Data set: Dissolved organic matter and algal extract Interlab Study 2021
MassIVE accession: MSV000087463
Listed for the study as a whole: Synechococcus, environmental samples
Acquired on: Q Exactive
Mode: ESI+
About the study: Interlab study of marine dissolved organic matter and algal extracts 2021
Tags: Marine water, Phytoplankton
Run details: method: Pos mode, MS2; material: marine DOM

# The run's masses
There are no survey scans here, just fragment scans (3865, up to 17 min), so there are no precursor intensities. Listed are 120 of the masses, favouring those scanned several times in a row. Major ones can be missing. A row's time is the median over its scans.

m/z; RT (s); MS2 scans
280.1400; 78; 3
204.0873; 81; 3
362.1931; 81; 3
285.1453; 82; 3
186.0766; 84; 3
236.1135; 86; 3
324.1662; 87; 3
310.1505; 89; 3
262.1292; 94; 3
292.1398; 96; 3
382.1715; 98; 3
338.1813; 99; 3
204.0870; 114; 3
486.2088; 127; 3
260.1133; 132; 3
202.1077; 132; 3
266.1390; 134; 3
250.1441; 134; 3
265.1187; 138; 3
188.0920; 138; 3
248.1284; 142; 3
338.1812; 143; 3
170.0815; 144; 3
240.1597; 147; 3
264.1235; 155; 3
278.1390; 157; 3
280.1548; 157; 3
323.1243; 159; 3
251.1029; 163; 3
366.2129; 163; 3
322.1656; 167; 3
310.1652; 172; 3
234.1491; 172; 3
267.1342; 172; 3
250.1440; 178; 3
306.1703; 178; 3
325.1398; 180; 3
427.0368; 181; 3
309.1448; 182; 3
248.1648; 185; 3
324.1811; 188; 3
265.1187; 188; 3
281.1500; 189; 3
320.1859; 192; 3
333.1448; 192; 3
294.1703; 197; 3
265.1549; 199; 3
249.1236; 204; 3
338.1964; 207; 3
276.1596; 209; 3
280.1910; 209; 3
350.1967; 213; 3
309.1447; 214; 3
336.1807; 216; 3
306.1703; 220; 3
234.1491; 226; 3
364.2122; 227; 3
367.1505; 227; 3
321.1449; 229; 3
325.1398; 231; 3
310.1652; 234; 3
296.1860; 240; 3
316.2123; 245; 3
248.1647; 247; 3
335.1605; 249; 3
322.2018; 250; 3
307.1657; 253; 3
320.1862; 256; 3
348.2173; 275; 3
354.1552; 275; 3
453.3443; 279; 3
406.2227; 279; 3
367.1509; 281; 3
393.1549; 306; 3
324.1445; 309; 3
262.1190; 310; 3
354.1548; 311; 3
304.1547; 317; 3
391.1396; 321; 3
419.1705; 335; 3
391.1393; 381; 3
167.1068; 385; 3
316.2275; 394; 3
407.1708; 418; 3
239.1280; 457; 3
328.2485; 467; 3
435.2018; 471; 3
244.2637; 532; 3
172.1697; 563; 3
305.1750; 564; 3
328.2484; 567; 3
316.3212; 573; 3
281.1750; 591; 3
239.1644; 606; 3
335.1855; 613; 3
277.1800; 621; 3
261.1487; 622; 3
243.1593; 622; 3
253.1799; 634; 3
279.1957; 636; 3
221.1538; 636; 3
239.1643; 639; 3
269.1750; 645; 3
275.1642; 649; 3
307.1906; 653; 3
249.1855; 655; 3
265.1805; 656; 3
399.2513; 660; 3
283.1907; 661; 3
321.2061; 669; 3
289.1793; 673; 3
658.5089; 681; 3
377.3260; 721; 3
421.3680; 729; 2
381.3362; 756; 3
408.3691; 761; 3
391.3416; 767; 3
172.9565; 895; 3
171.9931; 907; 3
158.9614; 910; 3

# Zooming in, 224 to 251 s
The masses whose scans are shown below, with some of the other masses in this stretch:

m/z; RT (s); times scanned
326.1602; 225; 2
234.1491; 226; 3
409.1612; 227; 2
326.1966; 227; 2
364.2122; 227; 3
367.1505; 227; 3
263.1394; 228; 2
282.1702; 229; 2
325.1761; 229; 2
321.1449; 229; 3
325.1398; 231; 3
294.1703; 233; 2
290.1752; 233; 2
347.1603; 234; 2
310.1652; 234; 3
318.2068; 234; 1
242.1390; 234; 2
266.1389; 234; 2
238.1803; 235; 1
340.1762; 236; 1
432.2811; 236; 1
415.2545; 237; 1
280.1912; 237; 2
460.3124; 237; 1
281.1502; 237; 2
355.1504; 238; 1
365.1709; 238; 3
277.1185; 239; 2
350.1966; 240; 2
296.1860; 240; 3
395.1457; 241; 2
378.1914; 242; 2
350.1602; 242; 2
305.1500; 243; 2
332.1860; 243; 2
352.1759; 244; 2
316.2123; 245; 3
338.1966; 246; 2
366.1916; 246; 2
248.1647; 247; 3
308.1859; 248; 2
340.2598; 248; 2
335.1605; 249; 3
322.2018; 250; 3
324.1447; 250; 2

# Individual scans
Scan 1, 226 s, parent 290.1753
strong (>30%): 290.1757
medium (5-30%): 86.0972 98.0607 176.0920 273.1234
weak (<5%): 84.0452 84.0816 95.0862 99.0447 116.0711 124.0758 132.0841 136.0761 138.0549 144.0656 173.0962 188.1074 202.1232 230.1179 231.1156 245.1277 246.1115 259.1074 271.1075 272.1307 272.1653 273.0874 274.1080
Tentative composition C17H24NO3+.
Fragment ions:
84.0452 = C4H6NO+
84.0816 = C5H10N+
86.0972 = C5H12N+
95.0862 = C7H11+ loss of C10H13NO3
98.0607 = C5H8NO+ loss of C12H16O2
99.0447 = C5H7O2+ loss of C12H17NO
116.0711 = C5H10NO2+ loss of C12H14O
124.0758 = C7H10NO+ loss of C10H14O2
136.0761 = C8H10NO+ loss of C9H14O2
138.0549 = C7H8NO2+ loss of C10H16O
144.0656 = C6H10NO3+ loss of C11H14
173.0962 = C12H13O+ loss of C5H11NO2
188.1074 = C12H14NO+ loss of C5H10O2
202.1232 = C13H16NO+ loss of C4H8O2
230.1179 = C14H16NO2+ loss of C3H8O
272.1653 = C17H22NO2+ loss of H2O
290.1757 = C17H24NO3+ (precursor)

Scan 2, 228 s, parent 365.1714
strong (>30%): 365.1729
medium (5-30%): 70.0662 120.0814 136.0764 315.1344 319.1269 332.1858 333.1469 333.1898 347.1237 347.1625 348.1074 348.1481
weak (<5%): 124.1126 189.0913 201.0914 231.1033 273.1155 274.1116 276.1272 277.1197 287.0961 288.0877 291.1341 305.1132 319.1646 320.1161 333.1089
Tentative composition C18H25N2O6+. A better scan would help confirm this.
Fragment ions:
70.0662 = C4H8N+
120.0814 = C8H10N+
124.1126 = C8H14N+
136.0764 = C8H10NO+
189.0913 = C12H13O2+ loss of C6H12N2O4
201.0914 = C13H13O2+ loss of C5H12N2O4
231.1033 = C14H15O3+ loss of C4H10N2O3
274.1116 = C18H14N2O+•
276.1272 = C18H16N2O+•
277.1197 = C14H17N2O4+ loss of C4H8O2
288.0877 = C15H14NO5+
291.1341 = C15H19N2O4+ loss of C3H6O2
305.1132 = C15H17N2O5+ loss of C3H8O
315.1344 = C17H19N2O4+
319.1646 = C17H23N2O4+ loss of CH2O2
333.1469 = C17H21N2O5+ loss of CH4O
347.1625 = C18H23N2O5+ loss of H2O
365.1729 = C18H25N2O6+ (precursor)

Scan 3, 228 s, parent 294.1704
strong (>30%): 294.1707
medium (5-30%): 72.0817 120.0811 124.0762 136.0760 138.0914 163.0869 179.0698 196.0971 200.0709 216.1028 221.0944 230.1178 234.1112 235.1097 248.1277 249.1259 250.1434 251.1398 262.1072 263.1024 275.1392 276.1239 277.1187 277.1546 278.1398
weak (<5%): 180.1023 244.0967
Tentative composition C16H24NO4+.

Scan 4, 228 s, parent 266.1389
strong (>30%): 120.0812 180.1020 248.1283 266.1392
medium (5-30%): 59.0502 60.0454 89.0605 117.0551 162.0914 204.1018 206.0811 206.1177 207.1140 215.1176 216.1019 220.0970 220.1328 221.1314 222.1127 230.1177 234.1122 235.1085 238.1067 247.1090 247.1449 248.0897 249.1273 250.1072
Composition C14H20NO4+; not identified further.
Fragment ions:
59.0502 = C3H7O+
60.0454 = C2H6NO+
117.0551 = C5H9O3+ loss of C9H11NO
120.0812 = C8H10N+ loss of C6H10O4
162.0914 = C10H12NO+ loss of C4H8O3
180.1020 = C10H14NO2+ loss of C4H6O2
204.1018 = C12H14NO2+ loss of C2H6O2
206.0811 = C11H12NO3+ loss of C3H8O
206.1177 = C12H16NO2+ loss of C2H4O2
216.1019 = C13H14NO2+
220.0970 = C12H14NO3+ loss of C2H6O
220.1328 = C13H18NO2+ loss of CH2O2
222.1127 = C12H16NO3+ loss of C2H4O
230.1177 = C14H16NO2+ loss of 2 H2O
234.1122 = C13H16NO3+ loss of CH4O
248.1283 = C14H18NO3+ loss of H2O
250.1072 = C13H16NO4+ loss of CH4
266.1392 = C14H20NO4+ (precursor)

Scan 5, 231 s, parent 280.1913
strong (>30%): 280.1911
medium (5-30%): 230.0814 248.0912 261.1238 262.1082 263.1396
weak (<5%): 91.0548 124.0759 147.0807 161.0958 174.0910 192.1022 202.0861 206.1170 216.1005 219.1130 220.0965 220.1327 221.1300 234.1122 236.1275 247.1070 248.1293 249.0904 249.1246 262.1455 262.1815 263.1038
Tentative composition C16H26NO3+.

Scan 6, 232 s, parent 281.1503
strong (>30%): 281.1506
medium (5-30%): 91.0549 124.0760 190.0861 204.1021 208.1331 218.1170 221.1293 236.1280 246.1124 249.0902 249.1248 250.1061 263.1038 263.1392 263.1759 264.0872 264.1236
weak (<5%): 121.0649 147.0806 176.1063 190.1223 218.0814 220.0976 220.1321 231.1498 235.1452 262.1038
Likely formula C14H20N2O4 ([M+H]+, ion C14H21N2O4+).
Fragment ions:
91.0549 = C7H7+ loss of C7H14N2O4
121.0649 = C8H9O+ loss of C6H12N2O3
124.0760 = C7H10NO+ loss of C7H11NO3
147.0806 = C10H11O+ loss of C4H10N2O3
190.0861 = C11H12NO2+ loss of C3H9NO2
190.1223 = C12H16NO+ loss of C2H5NO3
204.1021 = C12H14NO2+ loss of C2H7NO2
208.1331 = C12H18NO2+ loss of C2H3NO2
218.0814 = C12H12NO3+
220.0976 = C12H14NO3+ loss of C2H7NO
221.1293 = C12H17N2O2+ loss of C2H4O2
235.1452 = C13H19N2O2+ loss of CH2O2
236.1280 = C13H18NO3+ loss of CH3NO
246.1124 = C14H16NO3+ loss of H2O + NH3
249.1248 = C13H17N2O3+ loss of CH4O
263.1392 = C14H19N2O3+ loss of H2O
264.1236 = C14H18NO4+ loss of NH3
281.1506 = C14H21N2O4+ (precursor)

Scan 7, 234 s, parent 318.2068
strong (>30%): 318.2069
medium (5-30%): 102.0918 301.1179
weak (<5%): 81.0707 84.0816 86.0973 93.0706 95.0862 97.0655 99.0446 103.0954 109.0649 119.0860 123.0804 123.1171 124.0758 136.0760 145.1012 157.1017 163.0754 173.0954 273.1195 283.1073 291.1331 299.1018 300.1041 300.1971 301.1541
Composition C19H28NO3+; not identified further.
Fragment ions:
81.0707 = C6H9+
84.0816 = C5H10N+
86.0973 = C5H12N+
93.0706 = C7H9+
95.0862 = C7H11+
97.0655 = C6H9O+
99.0446 = C5H7O2+
102.0918 = C5H12NO+
109.0649 = C7H9O+
119.0860 = C9H11+ loss of C10H17NO3
123.1171 = C9H15+ loss of C10H13NO3
124.0758 = C7H10NO+ loss of C12H18O2
136.0760 = C8H10NO+ loss of C11H18O2
145.1012 = C11H13+ loss of C8H15NO3
157.1017 = C12H13+ loss of C7H15NO3
163.0754 = C10H11O2+ loss of C9H17NO
300.1971 = C19H26NO2+ loss of H2O
318.2069 = C19H28NO3+ (precursor)

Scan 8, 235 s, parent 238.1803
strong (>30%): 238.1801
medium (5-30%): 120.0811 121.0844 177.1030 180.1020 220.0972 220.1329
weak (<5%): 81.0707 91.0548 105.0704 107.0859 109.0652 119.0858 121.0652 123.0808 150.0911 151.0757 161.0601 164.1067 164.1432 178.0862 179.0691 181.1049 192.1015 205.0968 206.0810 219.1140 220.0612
Composition C14H24NO2+; not identified further.
Fragment ions:
81.0707 = C6H9+ loss of C8H15NO2
91.0548 = C7H7+ loss of C7H17NO2
105.0704 = C8H9+ loss of C6H15NO2
107.0859 = C8H11+ loss of C6H13NO2
109.0652 = C7H9O+ loss of C7H15NO
119.0858 = C9H11+ loss of C5H13NO2
120.0811 = C8H10N+ loss of C6H14O2
121.0652 = C8H9O+ loss of C6H15NO
150.0911 = C9H12NO+ loss of C5H12O
151.0757 = C9H11O2+ loss of C5H13N
164.1067 = C10H14NO+ loss of C4H10O
164.1432 = C11H18N+ loss of C3H6O2
180.1020 = C10H14NO2+ loss of C4H10
238.1801 = C14H24NO2+ (precursor)

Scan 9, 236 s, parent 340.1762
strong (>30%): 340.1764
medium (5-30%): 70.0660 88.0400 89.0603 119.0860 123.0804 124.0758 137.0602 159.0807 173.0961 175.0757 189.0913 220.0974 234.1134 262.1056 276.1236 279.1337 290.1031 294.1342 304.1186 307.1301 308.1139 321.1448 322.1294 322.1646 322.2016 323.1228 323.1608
Losses from the precursor: C2H6O to 294.1342. By mass alone: 119.0860 C9H11+, 89.0603 C4H9O2+, 88.0400 C3H6NO2+, 70.0660 C4H8N+.

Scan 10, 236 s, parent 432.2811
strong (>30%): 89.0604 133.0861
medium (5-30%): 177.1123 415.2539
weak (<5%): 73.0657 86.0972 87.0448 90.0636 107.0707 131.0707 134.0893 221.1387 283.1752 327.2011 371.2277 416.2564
[M+NH4]+ of C18H38O10, probably Nonaethylene glycol, OCCOCCOCCOCCOCCOCCOCCOCCOCCO. Class: Organooxygen compounds.
Fragment ions:
87.0448 = C4H7O2+
89.0604 = C4H9O2+ (piece *CCOCCO)
177.1123 = C8H17O4+ (piece *CCOCCOCCOCCO)
415.2539 = C18H39O10+ loss of NH3
Ranked candidates for C18H38O10 [M+NH4]+:
0.88 Nonaethylene glycol, OCCOCCOCCOCCOCCOCCOCCOCCOCCO
0.12 none of these

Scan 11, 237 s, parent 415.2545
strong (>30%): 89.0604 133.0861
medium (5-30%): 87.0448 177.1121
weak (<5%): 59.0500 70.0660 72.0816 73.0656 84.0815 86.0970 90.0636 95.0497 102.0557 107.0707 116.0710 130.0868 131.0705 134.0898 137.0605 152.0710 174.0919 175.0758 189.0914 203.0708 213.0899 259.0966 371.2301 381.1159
Elutes with scan 10, and together they fit one molecule, C18H38O10, as [M+NH4]+ there and [M+H]+ here. C18H38O10, [M+H]+: Nonaethylene glycol or an isomer (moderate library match). C(COCCOCCOCCO)OCCOCCOCCOCCOCCO.
Fragment ions:
87.0448 = C4H7O2+
89.0604 = C4H9O2+
107.0707 = C4H11O3+
131.0705 = C6H11O3+
177.1121 = C8H17O4+
371.2301 = C16H35O9+ loss of C2H4O

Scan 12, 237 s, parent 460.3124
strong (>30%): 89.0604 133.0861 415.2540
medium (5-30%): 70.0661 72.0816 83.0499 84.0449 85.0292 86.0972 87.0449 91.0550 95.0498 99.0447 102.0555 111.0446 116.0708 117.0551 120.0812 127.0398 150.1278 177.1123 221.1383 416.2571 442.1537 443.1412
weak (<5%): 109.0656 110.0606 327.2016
Likely formula C20H42O10 ([M+NH4]+, ion C20H46NO10+).
Fragment ions:
83.0499 = C5H7O+
85.0292 = C4H5O2+
87.0449 = C4H7O2+
89.0604 = C4H9O2+
91.0550 = C7H7+
95.0498 = C6H7O+
99.0447 = C5H7O2+
109.0656 = C7H9O+
111.0446 = C6H7O2+
117.0551 = C5H9O3+
127.0398 = C6H7O3+
150.1278 = C10H16N+
177.1123 = C8H17O4+
221.1383 = C10H21O5+
327.2016 = C14H31O8+ loss of C6H15NO2
415.2540 = C18H39O10+ loss of C2H7N

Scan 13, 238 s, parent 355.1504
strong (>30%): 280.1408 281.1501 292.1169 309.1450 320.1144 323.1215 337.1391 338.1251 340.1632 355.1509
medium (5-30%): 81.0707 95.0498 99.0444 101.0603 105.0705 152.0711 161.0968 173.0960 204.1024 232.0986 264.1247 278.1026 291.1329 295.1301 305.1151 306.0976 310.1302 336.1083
Tentative composition C16H23N2O7+. A better scan would help confirm this.
Fragment ions:
81.0707 = C6H9+
95.0498 = C6H7O+
99.0444 = C5H7O2+
101.0603 = C5H9O2+
105.0705 = C8H9+
152.0711 = C8H10NO2+
161.0968 = C11H13O+ loss of C5H10N2O6
173.0960 = C12H13O+ loss of C4H10N2O6
204.1024 = C12H14NO2+ loss of C4H9NO5
232.0986 = C13H14NO3+ loss of C3H9NO4
264.1247 = C14H18NO4+ loss of C2H5NO3
278.1026 = C14H16NO5+ loss of C2H7NO2
281.1501 = C14H21N2O4+ loss of C2H2O3
295.1301 = C14H19N2O5+ loss of C2H4O2
305.1151 = C15H17N2O5+
306.0976 = C15H16NO6+
309.1450 = C15H21N2O5+ loss of CH2O2
310.1302 = C15H20NO6+ loss of CH3NO
320.1144 = C16H18NO6+ loss of H2O + NH3
337.1391 = C16H21N2O6+ loss of H2O
338.1251 = C16H20NO7+ loss of NH3
355.1509 = C16H23N2O7+ (precursor)

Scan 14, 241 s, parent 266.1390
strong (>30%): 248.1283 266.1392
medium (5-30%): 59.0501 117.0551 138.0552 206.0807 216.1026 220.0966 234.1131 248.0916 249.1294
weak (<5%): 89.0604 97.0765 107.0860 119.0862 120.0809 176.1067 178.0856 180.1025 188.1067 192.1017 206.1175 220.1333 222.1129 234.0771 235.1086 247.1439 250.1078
Composition C14H20NO4+; not identified further.
Fragment ions:
59.0501 = C3H7O+
107.0860 = C8H11+ loss of C6H9NO4
117.0551 = C5H9O3+ loss of C9H11NO
120.0809 = C8H10N+ loss of C6H10O4
138.0552 = C7H8NO2+ loss of C7H12O2
180.1025 = C10H14NO2+ loss of C4H6O2
188.1067 = C12H14NO+ loss of C2H6O3
192.1017 = C11H14NO2+ loss of C3H6O2
206.1175 = C12H16NO2+ loss of C2H4O2
216.1026 = C13H14NO2+
220.0966 = C12H14NO3+ loss of C2H6O
234.1131 = C13H16NO3+ loss of CH4O
248.1283 = C14H18NO3+ loss of H2O
250.1078 = C13H16NO4+ loss of CH4
266.1392 = C14H20NO4+ (precursor)

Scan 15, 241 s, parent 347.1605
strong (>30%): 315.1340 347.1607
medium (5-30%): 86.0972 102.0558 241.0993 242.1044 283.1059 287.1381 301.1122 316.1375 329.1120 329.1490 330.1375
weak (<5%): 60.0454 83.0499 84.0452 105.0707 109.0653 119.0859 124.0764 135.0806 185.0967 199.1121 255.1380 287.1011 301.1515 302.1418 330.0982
Likely formula C18H22N2O5 ([M+H]+, ion C18H23N2O5+).
Fragment ions:
84.0452 = C4H6NO+
86.0972 = C5H12N+
102.0558 = C4H8NO2+
109.0653 = C7H9O+
241.0993 = C14H13N2O2+ loss of C4H10O3
315.1340 = C17H19N2O4+ loss of CH4O
329.1490 = C18H21N2O4+ loss of H2O
347.1607 = C18H23N2O5+ (precursor)

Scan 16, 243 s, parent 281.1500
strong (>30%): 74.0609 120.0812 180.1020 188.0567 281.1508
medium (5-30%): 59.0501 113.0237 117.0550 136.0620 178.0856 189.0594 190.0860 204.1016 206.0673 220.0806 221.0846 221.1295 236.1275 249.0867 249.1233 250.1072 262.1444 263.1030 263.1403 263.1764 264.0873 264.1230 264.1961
Likely formula C14H20N2O4 ([M+H]+, ion C14H21N2O4+).
Fragment ions:
59.0501 = C3H7O+
74.0609 = C3H8NO+
113.0237 = C5H5O3+ loss of C9H16N2O
117.0550 = C5H9O3+ loss of C9H12N2O
120.0812 = C8H10N+ loss of C6H11NO4
180.1020 = C10H14NO2+ loss of C4H7NO2
190.0860 = C11H12NO2+ loss of C3H9NO2
204.1016 = C12H14NO2+ loss of C2H7NO2
221.1295 = C12H17N2O2+ loss of C2H4O2
249.1233 = C13H17N2O3+ loss of CH4O
250.1072 = C13H16NO4+ loss of CH5N
263.1403 = C14H19N2O3+ loss of H2O
264.1230 = C14H18NO4+ loss of NH3
281.1508 = C14H21N2O4+ (precursor)

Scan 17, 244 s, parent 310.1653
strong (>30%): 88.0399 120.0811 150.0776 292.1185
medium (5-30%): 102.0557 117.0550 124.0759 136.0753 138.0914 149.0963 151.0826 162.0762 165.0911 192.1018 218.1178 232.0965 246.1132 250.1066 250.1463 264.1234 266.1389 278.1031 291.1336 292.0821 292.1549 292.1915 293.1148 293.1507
Losses from the precursor: H2O to 292.1549, C2H6O to 264.1234. By mass alone: 120.0811 C8H10N+, 117.0550 C5H9O3+, 102.0557 C4H8NO2+, 88.0399 C3H6NO2+.

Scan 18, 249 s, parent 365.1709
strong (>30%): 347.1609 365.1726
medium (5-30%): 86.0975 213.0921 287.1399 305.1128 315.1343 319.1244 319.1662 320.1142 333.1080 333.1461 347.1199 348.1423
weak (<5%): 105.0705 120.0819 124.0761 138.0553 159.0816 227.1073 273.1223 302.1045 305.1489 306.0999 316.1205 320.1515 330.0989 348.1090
Composition C18H25N2O6+; not identified further.
Fragment ions:
86.0975 = C5H12N+
105.0705 = C8H9+
120.0819 = C8H10N+
124.0761 = C7H10NO+
138.0553 = C7H8NO2+
159.0816 = C11H11O+
213.0921 = C14H13O2+ loss of C4H12N2O4
227.1073 = C15H15O2+ loss of C3H10N2O4
273.1223 = C12H19NO6+•
287.1399 = C16H19N2O3+ loss of C2H6O3
302.1045 = C16H16NO5+
305.1128 = C15H17N2O5+ loss of C3H8O
306.0999 = C15H16NO6+ loss of C3H9N
315.1343 = C17H19N2O4+
316.1205 = C17H18NO5+
319.1662 = C17H23N2O4+ loss of CH2O2
320.1142 = C16H18NO6+ loss of C2H7N
320.1515 = C17H22NO5+ loss of CH3NO
333.1461 = C17H21N2O5+ loss of CH4O
347.1609 = C18H23N2O5+ loss of H2O
365.1726 = C18H25N2O6+ (precursor)

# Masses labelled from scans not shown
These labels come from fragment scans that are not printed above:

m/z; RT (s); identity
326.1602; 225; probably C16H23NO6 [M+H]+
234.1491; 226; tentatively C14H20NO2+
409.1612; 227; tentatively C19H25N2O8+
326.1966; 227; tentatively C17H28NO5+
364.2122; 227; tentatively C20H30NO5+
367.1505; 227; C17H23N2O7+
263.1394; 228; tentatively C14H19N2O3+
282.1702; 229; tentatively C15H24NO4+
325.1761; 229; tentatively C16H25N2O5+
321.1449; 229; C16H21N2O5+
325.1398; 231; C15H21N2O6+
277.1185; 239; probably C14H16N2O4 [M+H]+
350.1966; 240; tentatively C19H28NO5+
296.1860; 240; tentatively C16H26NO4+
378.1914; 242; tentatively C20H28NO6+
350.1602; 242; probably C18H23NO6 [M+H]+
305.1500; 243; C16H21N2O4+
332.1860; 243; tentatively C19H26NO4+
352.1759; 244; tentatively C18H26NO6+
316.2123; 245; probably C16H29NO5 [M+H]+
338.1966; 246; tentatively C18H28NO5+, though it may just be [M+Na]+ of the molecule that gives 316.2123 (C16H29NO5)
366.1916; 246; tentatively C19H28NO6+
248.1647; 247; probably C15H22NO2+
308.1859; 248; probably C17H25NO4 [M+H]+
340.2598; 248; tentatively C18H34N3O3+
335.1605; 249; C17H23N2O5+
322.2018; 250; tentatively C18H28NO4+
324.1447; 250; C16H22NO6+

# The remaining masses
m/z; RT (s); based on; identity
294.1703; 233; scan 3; tentatively C16H24NO4+
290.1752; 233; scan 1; tentatively C17H24NO3+
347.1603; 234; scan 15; probably C18H22N2O5 [M+H]+
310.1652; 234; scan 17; unassigned
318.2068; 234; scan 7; C19H28NO3+
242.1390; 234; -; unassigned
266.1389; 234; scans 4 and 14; C14H20NO4+
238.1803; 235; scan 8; C14H24NO2+
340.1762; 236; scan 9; unassigned
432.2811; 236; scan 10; likely Nonaethylene glycol, C18H38O10 [M+NH4]+, usually a lab contaminant
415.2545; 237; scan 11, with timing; probably [M+H]+ of the molecule that gives 432.2811 (likely Nonaethylene glycol), usually a lab contaminant
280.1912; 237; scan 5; tentatively C16H26NO3+
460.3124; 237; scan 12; probably C20H42O10 [M+NH4]+, in a PEG-type series, so probably a contaminant
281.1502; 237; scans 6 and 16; probably C14H20N2O4 [M+H]+
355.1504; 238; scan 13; tentatively C16H23N2O7+
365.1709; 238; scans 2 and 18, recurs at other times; tentatively C18H25N2O6+ (perhaps background, or a peak's tail)
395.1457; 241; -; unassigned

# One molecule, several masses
- At 236 s, 2 masses probably come from one molecule, likely Nonaethylene glycol (C18H38O10), usually a lab contaminant: 432.2811 [M+NH4]+ and 415.2545 [M+H]+.